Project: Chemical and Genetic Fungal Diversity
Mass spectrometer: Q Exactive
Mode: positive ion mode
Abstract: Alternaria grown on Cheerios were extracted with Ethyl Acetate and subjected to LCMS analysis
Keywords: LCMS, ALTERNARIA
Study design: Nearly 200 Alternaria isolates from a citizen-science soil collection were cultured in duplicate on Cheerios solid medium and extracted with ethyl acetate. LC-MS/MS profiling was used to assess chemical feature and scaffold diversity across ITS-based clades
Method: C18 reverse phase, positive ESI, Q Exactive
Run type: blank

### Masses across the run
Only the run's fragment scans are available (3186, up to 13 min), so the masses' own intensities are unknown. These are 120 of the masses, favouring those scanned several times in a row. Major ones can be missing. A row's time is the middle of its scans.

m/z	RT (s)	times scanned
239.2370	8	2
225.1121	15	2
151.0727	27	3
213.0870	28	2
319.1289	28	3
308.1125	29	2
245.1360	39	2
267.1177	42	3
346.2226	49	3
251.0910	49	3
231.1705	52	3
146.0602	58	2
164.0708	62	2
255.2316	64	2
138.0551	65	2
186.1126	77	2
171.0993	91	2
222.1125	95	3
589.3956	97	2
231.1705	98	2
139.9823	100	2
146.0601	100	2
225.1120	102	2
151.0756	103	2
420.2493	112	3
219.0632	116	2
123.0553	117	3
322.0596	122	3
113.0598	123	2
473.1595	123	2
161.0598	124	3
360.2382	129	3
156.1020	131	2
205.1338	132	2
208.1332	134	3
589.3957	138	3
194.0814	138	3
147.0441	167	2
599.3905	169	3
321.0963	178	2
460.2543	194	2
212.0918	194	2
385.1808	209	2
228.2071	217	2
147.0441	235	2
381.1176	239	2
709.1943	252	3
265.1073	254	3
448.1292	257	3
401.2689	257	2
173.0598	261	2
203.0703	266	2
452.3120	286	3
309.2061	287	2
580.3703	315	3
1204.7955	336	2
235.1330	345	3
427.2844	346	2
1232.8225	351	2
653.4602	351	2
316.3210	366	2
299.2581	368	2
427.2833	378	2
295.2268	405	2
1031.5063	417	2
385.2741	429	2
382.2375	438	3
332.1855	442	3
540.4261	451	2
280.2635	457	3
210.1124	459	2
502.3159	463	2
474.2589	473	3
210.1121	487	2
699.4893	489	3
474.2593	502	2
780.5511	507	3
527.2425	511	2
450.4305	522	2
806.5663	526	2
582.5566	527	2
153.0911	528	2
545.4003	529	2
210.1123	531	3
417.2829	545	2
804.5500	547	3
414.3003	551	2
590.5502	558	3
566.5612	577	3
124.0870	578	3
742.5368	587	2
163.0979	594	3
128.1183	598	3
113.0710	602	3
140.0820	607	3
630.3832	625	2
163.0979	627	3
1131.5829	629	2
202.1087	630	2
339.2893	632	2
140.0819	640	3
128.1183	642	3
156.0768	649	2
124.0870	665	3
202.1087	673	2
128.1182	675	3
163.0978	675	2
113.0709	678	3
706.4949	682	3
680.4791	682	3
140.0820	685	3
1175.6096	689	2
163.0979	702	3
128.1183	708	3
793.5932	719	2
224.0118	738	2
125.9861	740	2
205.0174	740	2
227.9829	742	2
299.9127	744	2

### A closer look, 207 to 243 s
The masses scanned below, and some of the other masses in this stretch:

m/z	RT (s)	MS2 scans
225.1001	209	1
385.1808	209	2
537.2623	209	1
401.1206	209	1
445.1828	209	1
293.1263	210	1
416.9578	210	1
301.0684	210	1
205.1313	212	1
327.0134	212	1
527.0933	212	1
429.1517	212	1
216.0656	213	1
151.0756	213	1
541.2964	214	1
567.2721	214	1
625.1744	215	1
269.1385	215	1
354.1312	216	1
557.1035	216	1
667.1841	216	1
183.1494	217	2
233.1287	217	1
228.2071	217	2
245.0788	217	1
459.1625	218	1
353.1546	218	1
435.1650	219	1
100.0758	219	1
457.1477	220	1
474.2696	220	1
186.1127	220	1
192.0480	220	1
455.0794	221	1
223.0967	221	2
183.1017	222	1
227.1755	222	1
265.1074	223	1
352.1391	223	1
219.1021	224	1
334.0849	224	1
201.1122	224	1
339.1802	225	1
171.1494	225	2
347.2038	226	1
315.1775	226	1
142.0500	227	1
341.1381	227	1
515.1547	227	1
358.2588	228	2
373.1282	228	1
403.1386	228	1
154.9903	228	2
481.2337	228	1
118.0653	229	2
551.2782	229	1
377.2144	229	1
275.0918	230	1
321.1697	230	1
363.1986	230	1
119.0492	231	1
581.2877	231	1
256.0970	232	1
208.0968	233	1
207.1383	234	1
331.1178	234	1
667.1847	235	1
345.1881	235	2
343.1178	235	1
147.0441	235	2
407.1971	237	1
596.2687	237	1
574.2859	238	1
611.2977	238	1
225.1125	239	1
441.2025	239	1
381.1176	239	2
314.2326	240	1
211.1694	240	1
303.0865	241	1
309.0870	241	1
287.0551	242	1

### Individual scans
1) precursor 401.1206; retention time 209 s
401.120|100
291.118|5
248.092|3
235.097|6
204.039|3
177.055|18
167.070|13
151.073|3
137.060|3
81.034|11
Ion C19H22NaO8+, likely [M+Na]+ of C19H22O8; structure open.
Candidates for C19H22O8 [M+Na]+, with the chance of each: COc1cc(C(O)C(CO)Oc2c(OC)cc(C=O)cc2OC)ccc1O, p=0.11; COC(=O)c1ccc(OC(CO)C(O)c2ccc(O)c(OC)c2)c(OC)c1, p=0.09; none of these, p=0.80
Annotated peaks: m/z 81.034 C5H5O+; m/z 137.060 C8H9O2+; m/z 151.073 C7H12NaO2+; m/z 167.070 C9H11O3+; m/z 177.055 C10H9O3+; m/z 204.039 C9H9NaO4+•; m/z 235.097 C13H15O4+; m/z 401.120 C19H22NaO8+ (precursor)

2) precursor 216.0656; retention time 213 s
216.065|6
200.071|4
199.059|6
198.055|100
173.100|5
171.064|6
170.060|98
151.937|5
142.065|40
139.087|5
Ion C12H10NO3+, likely [M+H]+ of C12H9NO3; structure open.
Annotated peaks: m/z 142.065 C10H8N+ (loss of C2H2O3); m/z 170.060 C11H8NO+ (loss of CH2O2); m/z 198.055 C12H8NO2+ (loss of H2O); m/z 216.065 C12H10NO3+ (precursor)

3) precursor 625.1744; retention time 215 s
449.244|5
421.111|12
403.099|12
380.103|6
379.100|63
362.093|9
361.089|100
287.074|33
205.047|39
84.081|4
Ion C26H34NaO16+, likely [M+Na]+ of C26H34O16; structure open. Likely class: Cinnamic acids and derivatives.
Annotated peaks: m/z 205.047 C9H10NaO4+; m/z 287.074 C10H16NaO8+; m/z 361.089 C16H18NaO8+; m/z 379.100 C16H20NaO9+; m/z 403.099 C18H20NaO9+; m/z 421.111 C18H22NaO10+

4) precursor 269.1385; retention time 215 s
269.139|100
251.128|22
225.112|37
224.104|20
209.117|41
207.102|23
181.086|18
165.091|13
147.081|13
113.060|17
The ion is C14H21O5+.
Annotated peaks: m/z 113.060 C6H9O2+; m/z 147.081 C10H11O+; m/z 165.091 C10H13O2+; m/z 181.086 C10H13O3+ (loss of C4H8O2); m/z 207.102 C12H15O3+ (loss of C2H6O2); m/z 209.117 C12H17O3+ (loss of C2H4O2); m/z 224.104 C12H16O4+•; m/z 225.112 C12H17O4+ (loss of C2H4O); m/z 251.128 C14H19O4+ (loss of H2O); m/z 269.139 C14H21O5+ (precursor)

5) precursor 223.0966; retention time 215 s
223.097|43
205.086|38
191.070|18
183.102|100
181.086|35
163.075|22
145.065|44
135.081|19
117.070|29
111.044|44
The ion is C12H15O4+.
Annotated peaks: m/z 111.044 C6H7O2+; m/z 117.070 C9H9+; m/z 135.081 C9H11O+ (loss of C3H4O3); m/z 145.065 C10H9O+ (loss of C2H6O3); m/z 163.075 C10H11O2+ (loss of C2H4O2); m/z 181.086 C10H13O3+ (loss of C2H2O); m/z 191.070 C11H11O3+ (loss of CH4O); m/z 205.086 C12H13O3+ (loss of H2O); m/z 223.097 C12H15O4+ (precursor)

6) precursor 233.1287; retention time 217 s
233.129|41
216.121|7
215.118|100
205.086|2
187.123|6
Ion C13H17N2O2+, likely [M+H]+ of C13H16N2O2; structure open.
Annotated peaks: m/z 187.123 C12H15N2+ (loss of CH2O2); m/z 215.118 C13H15N2O+ (loss of H2O); m/z 233.129 C13H17N2O2+ (precursor)

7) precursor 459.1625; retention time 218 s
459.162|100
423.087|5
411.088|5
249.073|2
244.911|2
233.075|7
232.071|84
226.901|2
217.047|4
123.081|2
Ion C22H28NaO9+, likely [M+Na]+ of C22H28O9; structure open.
Candidates for C22H28O9 [M+Na]+, with the chance of each: COc1cc(C(O)C(CO)Oc2c(OC)cc(C=CCO)cc2OC)cc(OC)c1O, p=0.46; none of these, p=0.54
Annotated peaks: m/z 217.047 C10H10NaO4+; m/z 232.071 C11H13NaO4+•; m/z 459.162 C22H28NaO9+ (precursor)

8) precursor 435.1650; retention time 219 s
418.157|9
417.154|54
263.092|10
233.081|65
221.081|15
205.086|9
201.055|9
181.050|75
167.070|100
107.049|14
Ion C22H27O9+, likely [M+H]+ of C22H26O9; structure open. Likely class: Furanoid lignans.
Candidates for C22H26O9 [M+H]+, with the chance of each: Ciwujiatone, COc1cc(C(=O)C2COC(c3cc(OC)c(O)c(OC)c3)C2CO)cc(OC)c1O, p=0.45; COc1cc(C2OCC3C2COC3(O)c2cc(OC)c(O)c(OC)c2)cc(OC)c1O (in silico), p=0.03; none of these, p=0.52
Annotated peaks: m/z 107.049 C7H7O+; m/z 167.070 C9H11O3+; m/z 181.050 C9H9O4+; m/z 201.055 C12H9O3+; m/z 205.086 C12H13O3+; m/z 221.081 C12H13O4+; m/z 233.081 C13H13O4+; m/z 263.092 C14H15O5+; m/z 417.154 C22H25O8+ (loss of H2O)

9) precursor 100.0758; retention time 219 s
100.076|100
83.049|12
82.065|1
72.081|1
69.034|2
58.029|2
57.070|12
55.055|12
The ion is C5H10NO+.
Annotated peaks: m/z 55.055 C4H7+ (loss of CH3NO); m/z 57.070 C4H9+ (loss of HNCO); m/z 58.029 C2H4NO+ (loss of C3H6); m/z 69.034 C4H5O+ (loss of CH5N); m/z 72.081 C4H10N+ (loss of CO); m/z 82.065 C5H8N+ (loss of H2O); m/z 83.049 C5H7O+ (loss of NH3); m/z 100.076 C5H10NO+ (precursor)

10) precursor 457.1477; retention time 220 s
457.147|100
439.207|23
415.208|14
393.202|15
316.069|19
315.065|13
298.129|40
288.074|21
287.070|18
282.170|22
Appears at about the same time as scan 8, and together they fit one molecule, C22H26O9, as [M+H]+ there and [M+Na]+ here. Going by this scan only: Unknown.

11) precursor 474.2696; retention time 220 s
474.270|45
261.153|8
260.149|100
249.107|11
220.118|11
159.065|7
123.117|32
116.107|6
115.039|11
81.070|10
Ion C23H40NO9+, likely [M+H]+ of C23H39NO9; structure open. Likely class: Carboxylic acids and derivatives.
Candidates for C23H39NO9 [M+H]+, with the chance of each: COC(=O)CCC(=O)OCCOCCN1C(C)(C)CC(OC(=O)CCC(=O)OC)CC1(C)C (in silico), p=0.22; none of these, p=0.78
Annotated peaks: m/z 81.070 C6H9+; m/z 115.039 C5H7O3+; m/z 116.107 C6H14NO+; m/z 123.117 C9H15+; m/z 159.065 C7H11O4+; m/z 220.118 C9H18NO5+; m/z 260.149 C12H22NO5+; m/z 474.270 C23H40NO9+ (precursor)

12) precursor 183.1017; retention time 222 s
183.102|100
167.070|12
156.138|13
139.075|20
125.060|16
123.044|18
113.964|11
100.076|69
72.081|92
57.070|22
The ion is C10H15O3+.

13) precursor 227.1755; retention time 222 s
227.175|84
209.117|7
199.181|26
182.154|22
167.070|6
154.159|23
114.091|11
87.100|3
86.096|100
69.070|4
The ion is C12H23N2O2+. Likely class: Carboxylic acids and derivatives.
Annotated peaks: m/z 86.096 C5H12N+; m/z 114.091 C6H12NO+; m/z 154.159 C10H20N+ (loss of C2H3NO2); m/z 182.154 C11H20NO+ (loss of CH3NO); m/z 199.181 C11H23N2O+ (loss of CO); m/z 227.175 C12H23N2O2+ (precursor)

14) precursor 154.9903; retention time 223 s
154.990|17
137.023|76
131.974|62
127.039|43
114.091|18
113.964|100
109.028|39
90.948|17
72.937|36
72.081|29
Reads as iron adduct ion (FeC4H7N2O+).

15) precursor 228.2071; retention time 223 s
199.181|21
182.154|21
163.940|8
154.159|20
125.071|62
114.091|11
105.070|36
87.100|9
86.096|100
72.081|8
The ion is C12H26N3O+. A better scan would help confirm this.
Annotated peaks: m/z 72.081 C4H10N+; m/z 86.096 C5H12N+; m/z 105.070 C8H9+; m/z 114.091 C6H12NO+; m/z 125.071 C6H9N2O+; m/z 154.159 C10H20N+ (loss of C2H6N2O); m/z 182.154 C11H20NO+ (loss of CH6N2); m/z 199.181 C11H23N2O+ (loss of CH3N)

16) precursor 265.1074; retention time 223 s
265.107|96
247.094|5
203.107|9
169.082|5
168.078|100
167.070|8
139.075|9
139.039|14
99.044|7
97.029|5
The ion is C14H17O5+. Likely class: Pyrans.
Annotated peaks: m/z 97.029 C5H5O2+; m/z 99.044 C5H7O2+; m/z 139.039 C7H7O3+; m/z 139.075 C8H11O2+; m/z 167.070 C9H11O3+ (loss of C5H6O2); m/z 168.078 C9H12O3+•; m/z 203.107 C13H15O2+ (loss of CH2O3); m/z 265.107 C14H17O5+ (precursor)

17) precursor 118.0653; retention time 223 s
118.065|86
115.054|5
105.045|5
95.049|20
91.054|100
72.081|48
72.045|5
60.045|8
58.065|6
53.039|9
Best ion formula, uncertain: C8H8N+. Likely class: Benzene and substituted derivatives.
Annotated peaks: m/z 53.039 C4H5+ (loss of C4H3N); m/z 91.054 C7H7+ (loss of HCN); m/z 118.065 C8H8N+ (precursor)

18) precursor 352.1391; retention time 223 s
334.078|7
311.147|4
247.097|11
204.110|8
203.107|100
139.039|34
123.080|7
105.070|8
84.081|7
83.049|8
Best ion formula, uncertain: C17H22NO7+.
Annotated peaks: m/z 83.049 C5H7O+; m/z 84.081 C5H10N+; m/z 105.070 C8H9+; m/z 123.080 C8H11O+; m/z 139.039 C7H7O3+; m/z 203.107 C13H15O2+; m/z 247.097 C14H15O4+

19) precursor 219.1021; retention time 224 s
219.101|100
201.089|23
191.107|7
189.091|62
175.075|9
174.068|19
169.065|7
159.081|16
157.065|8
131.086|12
The ion is C13H15O3+.
Annotated peaks: m/z 131.086 C10H11+ (loss of C3H4O3); m/z 157.065 C11H9O+ (loss of C2H6O2); m/z 159.081 C11H11O+ (loss of C2H4O2); m/z 169.065 C12H9O+; m/z 174.068 C11H10O2+•; m/z 175.075 C11H11O2+ (loss of C2H4O); m/z 189.091 C12H13O2+ (loss of CH2O); m/z 191.107 C12H15O2+ (loss of CO); m/z 219.101 C13H15O3+ (precursor)

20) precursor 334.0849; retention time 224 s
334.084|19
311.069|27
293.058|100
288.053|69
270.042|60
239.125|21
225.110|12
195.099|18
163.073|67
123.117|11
Fragments with one fitting formula: 123.117 C9H15+.

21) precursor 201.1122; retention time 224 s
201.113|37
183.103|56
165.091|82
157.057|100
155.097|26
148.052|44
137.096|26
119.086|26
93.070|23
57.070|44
Ion C10H17O4+, likely [M+H]+ of C10H16O4; structure open.

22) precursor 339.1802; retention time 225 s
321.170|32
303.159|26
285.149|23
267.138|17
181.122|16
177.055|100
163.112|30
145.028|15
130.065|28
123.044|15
Best ion formula, uncertain: C18H27O6+.
Annotated peaks: m/z 123.044 C7H7O2+; m/z 145.028 C9H5O2+; m/z 163.112 C11H15O+; m/z 177.055 C10H9O3+; m/z 181.122 C11H17O2+; m/z 267.138 C18H19O2+; m/z 285.149 C18H21O3+ (loss of 3 H2O); m/z 303.159 C18H23O4+ (loss of 2 H2O); m/z 321.170 C18H25O5+ (loss of H2O)

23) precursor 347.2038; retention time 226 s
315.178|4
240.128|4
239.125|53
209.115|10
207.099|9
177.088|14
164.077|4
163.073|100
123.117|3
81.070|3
[M+H]+ of C13H26N6O5; best candidate, uncertain: COCNc1nc(N(COC)COC)nc(N(COC)COC)n1. Likely class: Triazines.
Candidates for C13H26N6O5 [M+H]+, with the chance of each: COCNc1nc(N(COC)COC)nc(N(COC)COC)n1, p=0.69; none of these, p=0.31
Annotated peaks: m/z 163.073 C6H7N6+; m/z 177.088 C7H9N6+

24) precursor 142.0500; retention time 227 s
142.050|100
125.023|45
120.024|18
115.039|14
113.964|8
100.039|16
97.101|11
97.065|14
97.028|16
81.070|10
The ion is C6H8NO3+. A better scan would help confirm this.
Annotated peaks: m/z 97.028 C5H5O2+ (loss of CH3NO); m/z 100.039 C4H6NO2+ (loss of C2H2O); m/z 115.039 C5H7O3+ (loss of HCN); m/z 125.023 C6H5O3+ (loss of NH3); m/z 142.050 C6H8NO3+ (precursor)

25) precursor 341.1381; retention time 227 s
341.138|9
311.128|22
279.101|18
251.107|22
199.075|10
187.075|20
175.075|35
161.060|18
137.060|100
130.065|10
The ion is C20H21O5+.
Annotated peaks: m/z 137.060 C8H9O2+; m/z 161.060 C10H9O2+; m/z 175.075 C11H11O2+; m/z 187.075 C12H11O2+; m/z 199.075 C13H11O2+; m/z 251.107 C17H15O2+ (loss of C3H6O3); m/z 279.101 C18H15O3+ (loss of C2H6O2); m/z 311.128 C19H19O4+ (loss of CH2O); m/z 341.138 C20H21O5+ (precursor)

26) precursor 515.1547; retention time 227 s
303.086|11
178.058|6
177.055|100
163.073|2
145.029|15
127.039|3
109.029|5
Ion C26H27O11+, likely [M+H]+ of C26H26O11; structure open.
Candidates for C26H28O12 [M+H-H2O]+, with the chance of each: COc1cc(C=CC(=O)OC2C(O)C(O)C(O)C(OC(=O)C=Cc3ccc(O)c(OC)c3)C2O)ccc1O, p=0.09; COc1cc(C=CC(=O)OC2C(O)C(O)C(OC(=O)C=Cc3ccc(O)c(OC)c3)C(O)C2O)ccc1O, p=0.06; none of these, p=0.85
Annotated peaks: m/z 109.029 C6H5O2+; m/z 145.029 C9H5O2+; m/z 177.055 C10H9O3+; m/z 303.086 C16H15O6+

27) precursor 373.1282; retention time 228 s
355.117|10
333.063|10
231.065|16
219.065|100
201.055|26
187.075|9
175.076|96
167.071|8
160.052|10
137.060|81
The ion is C20H21O7+.
Annotated peaks: m/z 137.060 C8H9O2+; m/z 160.052 C10H8O2+•; m/z 167.071 C9H11O3+; m/z 175.076 C11H11O2+; m/z 187.075 C12H11O2+; m/z 201.055 C12H9O3+; m/z 219.065 C12H11O4+; m/z 231.065 C13H11O4+; m/z 355.117 C20H19O6+ (loss of H2O)

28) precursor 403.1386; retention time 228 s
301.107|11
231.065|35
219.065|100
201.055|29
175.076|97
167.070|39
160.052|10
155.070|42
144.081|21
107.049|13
Ion C21H23O8+, likely [M+H]+ of C21H22O8; structure open.
Annotated peaks: m/z 107.049 C7H7O+; m/z 155.070 C8H11O3+; m/z 160.052 C10H8O2+•; m/z 167.070 C9H11O3+; m/z 175.076 C11H11O2+; m/z 201.055 C12H9O3+; m/z 219.065 C12H11O4+; m/z 231.065 C13H11O4+; m/z 301.107 C17H17O5+

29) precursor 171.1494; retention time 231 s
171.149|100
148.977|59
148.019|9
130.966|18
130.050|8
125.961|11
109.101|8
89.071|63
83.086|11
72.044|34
[M+H]+ of C9H18N2O; best candidate, uncertain: 3-Cyclohexyl-1,1-dimethylurea, CN(C)C(=O)NC1CCCCC1.

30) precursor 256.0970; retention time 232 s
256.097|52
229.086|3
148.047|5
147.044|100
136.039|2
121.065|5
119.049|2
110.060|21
Ion C15H14NO3+, likely [M+H]+ of C15H13NO3; structure open. Likely class: Cinnamic acids and derivatives.
Candidates for C15H13NO3 [M+H]+, with the chance of each: N,3-bis(4-hydroxyphenyl)prop-2-enamide, O=C(C=Cc1ccc(O)cc1)Nc1ccc(O)cc1, p=0.18; N-(3-hydroxyphenyl)-3-(4-hydroxyphenyl)prop-2-enamide, O=C(C=Cc1ccc(O)cc1)Nc1cccc(O)c1, p=0.04; none of these, p=0.78
Annotated peaks: m/z 110.060 C6H8NO+; m/z 121.065 C8H9O+; m/z 147.044 C9H7O2+; m/z 256.097 C15H14NO3+ (precursor)

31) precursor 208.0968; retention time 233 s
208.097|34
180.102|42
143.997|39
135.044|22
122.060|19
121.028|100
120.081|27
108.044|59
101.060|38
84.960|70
The ion is C11H14NO3+. A better scan would help confirm this.
Candidates for C11H15NO4 [M+H-H2O]+, with the chance of each: 5-[2-formyl-5-(hydroxymethyl)pyrrol-1-yl]pentanoic acid, O=Cc1ccc(CO)n1CCCCC(=O)O (in silico), p=0.12; none of these, p=0.88
Annotated peaks: m/z 101.060 C5H9O2+; m/z 108.044 C6H6NO+; m/z 120.081 C8H10N+ (loss of C3H4O3); m/z 121.028 C7H5O2+ (loss of C4H9NO); m/z 122.060 C7H8NO+ (loss of C4H6O2); m/z 135.044 C8H7O2+ (loss of C3H7NO); m/z 180.102 C10H14NO2+ (loss of CO); m/z 208.097 C11H14NO3+ (precursor)

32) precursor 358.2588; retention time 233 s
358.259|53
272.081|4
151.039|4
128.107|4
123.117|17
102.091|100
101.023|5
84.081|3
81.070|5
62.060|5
Best ion formula, uncertain: C19H36NO5+.
Candidates for C19H35NO5 [M+H]+, with the chance of each: CCCCOC(=O)CCC(=O)OC1CC(C)(C)N(CCO)C(C)(C)C1 (in silico), p=0.12; none of these, p=0.88
Annotated peaks: m/z 62.060 C2H8NO+; m/z 81.070 C6H9+; m/z 101.023 C4H5O3+; m/z 102.091 C5H12NO+; m/z 123.117 C9H15+; m/z 151.039 C8H7O3+; m/z 358.259 C19H36NO5+ (precursor)

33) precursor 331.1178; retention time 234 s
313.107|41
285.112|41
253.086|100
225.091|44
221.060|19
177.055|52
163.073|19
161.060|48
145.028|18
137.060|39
The ion is C18H19O6+.
Annotated peaks: m/z 137.060 C8H9O2+; m/z 145.028 C9H5O2+; m/z 161.060 C10H9O2+; m/z 177.055 C10H9O3+; m/z 221.060 C15H9O2+; m/z 225.091 C15H13O2+; m/z 253.086 C16H13O3+ (loss of C2H6O3); m/z 285.112 C17H17O4+ (loss of CH2O2); m/z 313.107 C18H17O5+ (loss of H2O)

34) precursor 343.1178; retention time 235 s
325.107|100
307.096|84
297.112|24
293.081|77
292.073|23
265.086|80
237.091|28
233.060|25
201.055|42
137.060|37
The ion is C19H19O6+.
Annotated peaks: m/z 137.060 C8H9O2+; m/z 201.055 C12H9O3+; m/z 233.060 C16H9O2+; m/z 237.091 C16H13O2+; m/z 265.086 C17H13O3+ (loss of C2H6O3); m/z 292.073 C18H12O4+•; m/z 293.081 C18H13O4+; m/z 297.112 C18H17O4+ (loss of CH2O2); m/z 307.096 C19H15O4+ (loss of 2 H2O); m/z 325.107 C19H17O5+ (loss of H2O)

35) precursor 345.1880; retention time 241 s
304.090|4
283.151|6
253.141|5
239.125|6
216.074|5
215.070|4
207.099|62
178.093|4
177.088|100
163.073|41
Best ion formula, uncertain: C13H25N6O5+. This ion alone may not settle the call.
Annotated peaks: m/z 163.073 C6H7N6+; m/z 177.088 C7H9N6+; m/z 239.125 C9H15N6O2+; m/z 253.141 C10H17N6O2+ (loss of C3H8O3); m/z 283.151 C11H19N6O3+ (loss of C2H6O2)

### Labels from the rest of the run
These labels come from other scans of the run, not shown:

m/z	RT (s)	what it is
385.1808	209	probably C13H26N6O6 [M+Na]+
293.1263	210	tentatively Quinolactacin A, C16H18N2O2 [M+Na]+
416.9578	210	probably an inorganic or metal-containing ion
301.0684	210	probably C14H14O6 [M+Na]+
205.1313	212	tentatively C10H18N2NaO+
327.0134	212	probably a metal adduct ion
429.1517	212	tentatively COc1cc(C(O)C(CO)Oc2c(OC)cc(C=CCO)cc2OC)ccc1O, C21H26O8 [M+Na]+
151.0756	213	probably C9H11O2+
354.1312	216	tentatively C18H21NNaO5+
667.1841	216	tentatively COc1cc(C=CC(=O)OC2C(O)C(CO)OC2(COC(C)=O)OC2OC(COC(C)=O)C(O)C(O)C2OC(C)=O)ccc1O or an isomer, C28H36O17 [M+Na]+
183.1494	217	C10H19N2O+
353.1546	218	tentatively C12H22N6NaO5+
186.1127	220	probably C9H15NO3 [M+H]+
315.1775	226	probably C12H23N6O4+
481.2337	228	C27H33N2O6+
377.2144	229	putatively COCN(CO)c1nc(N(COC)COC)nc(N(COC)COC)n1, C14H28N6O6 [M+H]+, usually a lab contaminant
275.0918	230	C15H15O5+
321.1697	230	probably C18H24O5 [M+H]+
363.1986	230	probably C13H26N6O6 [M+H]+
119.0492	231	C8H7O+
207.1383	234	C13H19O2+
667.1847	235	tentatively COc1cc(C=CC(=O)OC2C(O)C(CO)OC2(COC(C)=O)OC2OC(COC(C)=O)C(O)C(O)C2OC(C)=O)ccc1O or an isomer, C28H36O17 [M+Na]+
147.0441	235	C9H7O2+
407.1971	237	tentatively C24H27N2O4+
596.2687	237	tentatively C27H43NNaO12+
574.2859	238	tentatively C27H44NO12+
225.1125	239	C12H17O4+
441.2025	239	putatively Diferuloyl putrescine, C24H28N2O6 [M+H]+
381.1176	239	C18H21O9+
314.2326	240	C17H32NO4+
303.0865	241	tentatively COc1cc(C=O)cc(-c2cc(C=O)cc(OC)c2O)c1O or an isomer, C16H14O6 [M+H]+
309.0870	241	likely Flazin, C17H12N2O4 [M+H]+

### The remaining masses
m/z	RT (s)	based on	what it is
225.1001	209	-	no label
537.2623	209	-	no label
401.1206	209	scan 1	probably C19H22O8 [M+Na]+
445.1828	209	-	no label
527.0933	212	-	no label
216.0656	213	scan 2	probably C12H9NO3 [M+H]+
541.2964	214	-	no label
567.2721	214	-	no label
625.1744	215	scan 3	probably C26H34O16 [M+Na]+
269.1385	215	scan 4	C14H21O5+
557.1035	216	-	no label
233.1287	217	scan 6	probably C13H16N2O2 [M+H]+
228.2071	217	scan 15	probably C12H26N3O+
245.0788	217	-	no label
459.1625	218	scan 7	probably C22H28O9 [M+Na]+
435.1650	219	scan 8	probably C22H26O9 [M+H]+
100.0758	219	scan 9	C5H10NO+
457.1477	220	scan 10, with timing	probably [M+Na]+ of the molecule that gives 435.1650 (C22H26O9)
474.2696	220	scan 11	probably C23H39NO9 [M+H]+
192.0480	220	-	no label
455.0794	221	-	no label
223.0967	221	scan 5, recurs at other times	C12H15O4+ (perhaps background, or a peak's tail)
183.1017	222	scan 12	probably C10H15O3+
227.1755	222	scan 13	C12H23N2O2+
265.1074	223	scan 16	C14H17O5+
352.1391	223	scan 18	tentatively C17H22NO7+
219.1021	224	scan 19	C13H15O3+
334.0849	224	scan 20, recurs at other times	no label (perhaps background, or a peak's tail)
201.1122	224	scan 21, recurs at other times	probably C10H16O4 [M+H]+ (perhaps background, or a peak's tail)
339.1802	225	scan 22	tentatively C18H27O6+
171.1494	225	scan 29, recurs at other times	tentatively 3-Cyclohexyl-1,1-dimethylurea, C9H18N2O [M+H]+ (perhaps background, or a peak's tail)
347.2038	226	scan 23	tentatively COCNc1nc(N(COC)COC)nc(N(COC)COC)n1, C13H26N6O5 [M+H]+, usually a lab contaminant
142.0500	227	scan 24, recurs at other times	probably C6H8NO3+ (perhaps background, or a peak's tail)
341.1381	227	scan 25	C20H21O5+
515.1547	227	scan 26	probably C26H26O11 [M+H]+
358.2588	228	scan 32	tentatively C19H36NO5+
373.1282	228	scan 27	C20H21O7+
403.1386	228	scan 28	probably C21H22O8 [M+H]+
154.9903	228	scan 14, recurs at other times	probably an iron adduct ion (perhaps background, or a peak's tail)
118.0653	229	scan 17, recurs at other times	tentatively C8H8N+ (perhaps background, or a peak's tail)
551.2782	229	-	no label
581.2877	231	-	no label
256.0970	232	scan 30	probably C15H13NO3 [M+H]+
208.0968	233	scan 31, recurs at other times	probably C11H14NO3+ (perhaps background, or a peak's tail)
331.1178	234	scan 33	C18H19O6+
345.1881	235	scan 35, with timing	probably [M+H-H2O]+ of the molecule that gives 363.1986 (C13H26N6O6)
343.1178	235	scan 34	C19H19O6+
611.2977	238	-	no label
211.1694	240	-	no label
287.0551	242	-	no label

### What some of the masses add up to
- At 219 s, 2 masses probably come from one molecule, C22H26O9: 435.1650 [M+H]+ and 457.1477 [M+Na]+.
- At 230 s, 2 masses probably come from one molecule, C13H26N6O6: 363.1986 [M+H]+ and 345.1881 [M+H-H2O]+.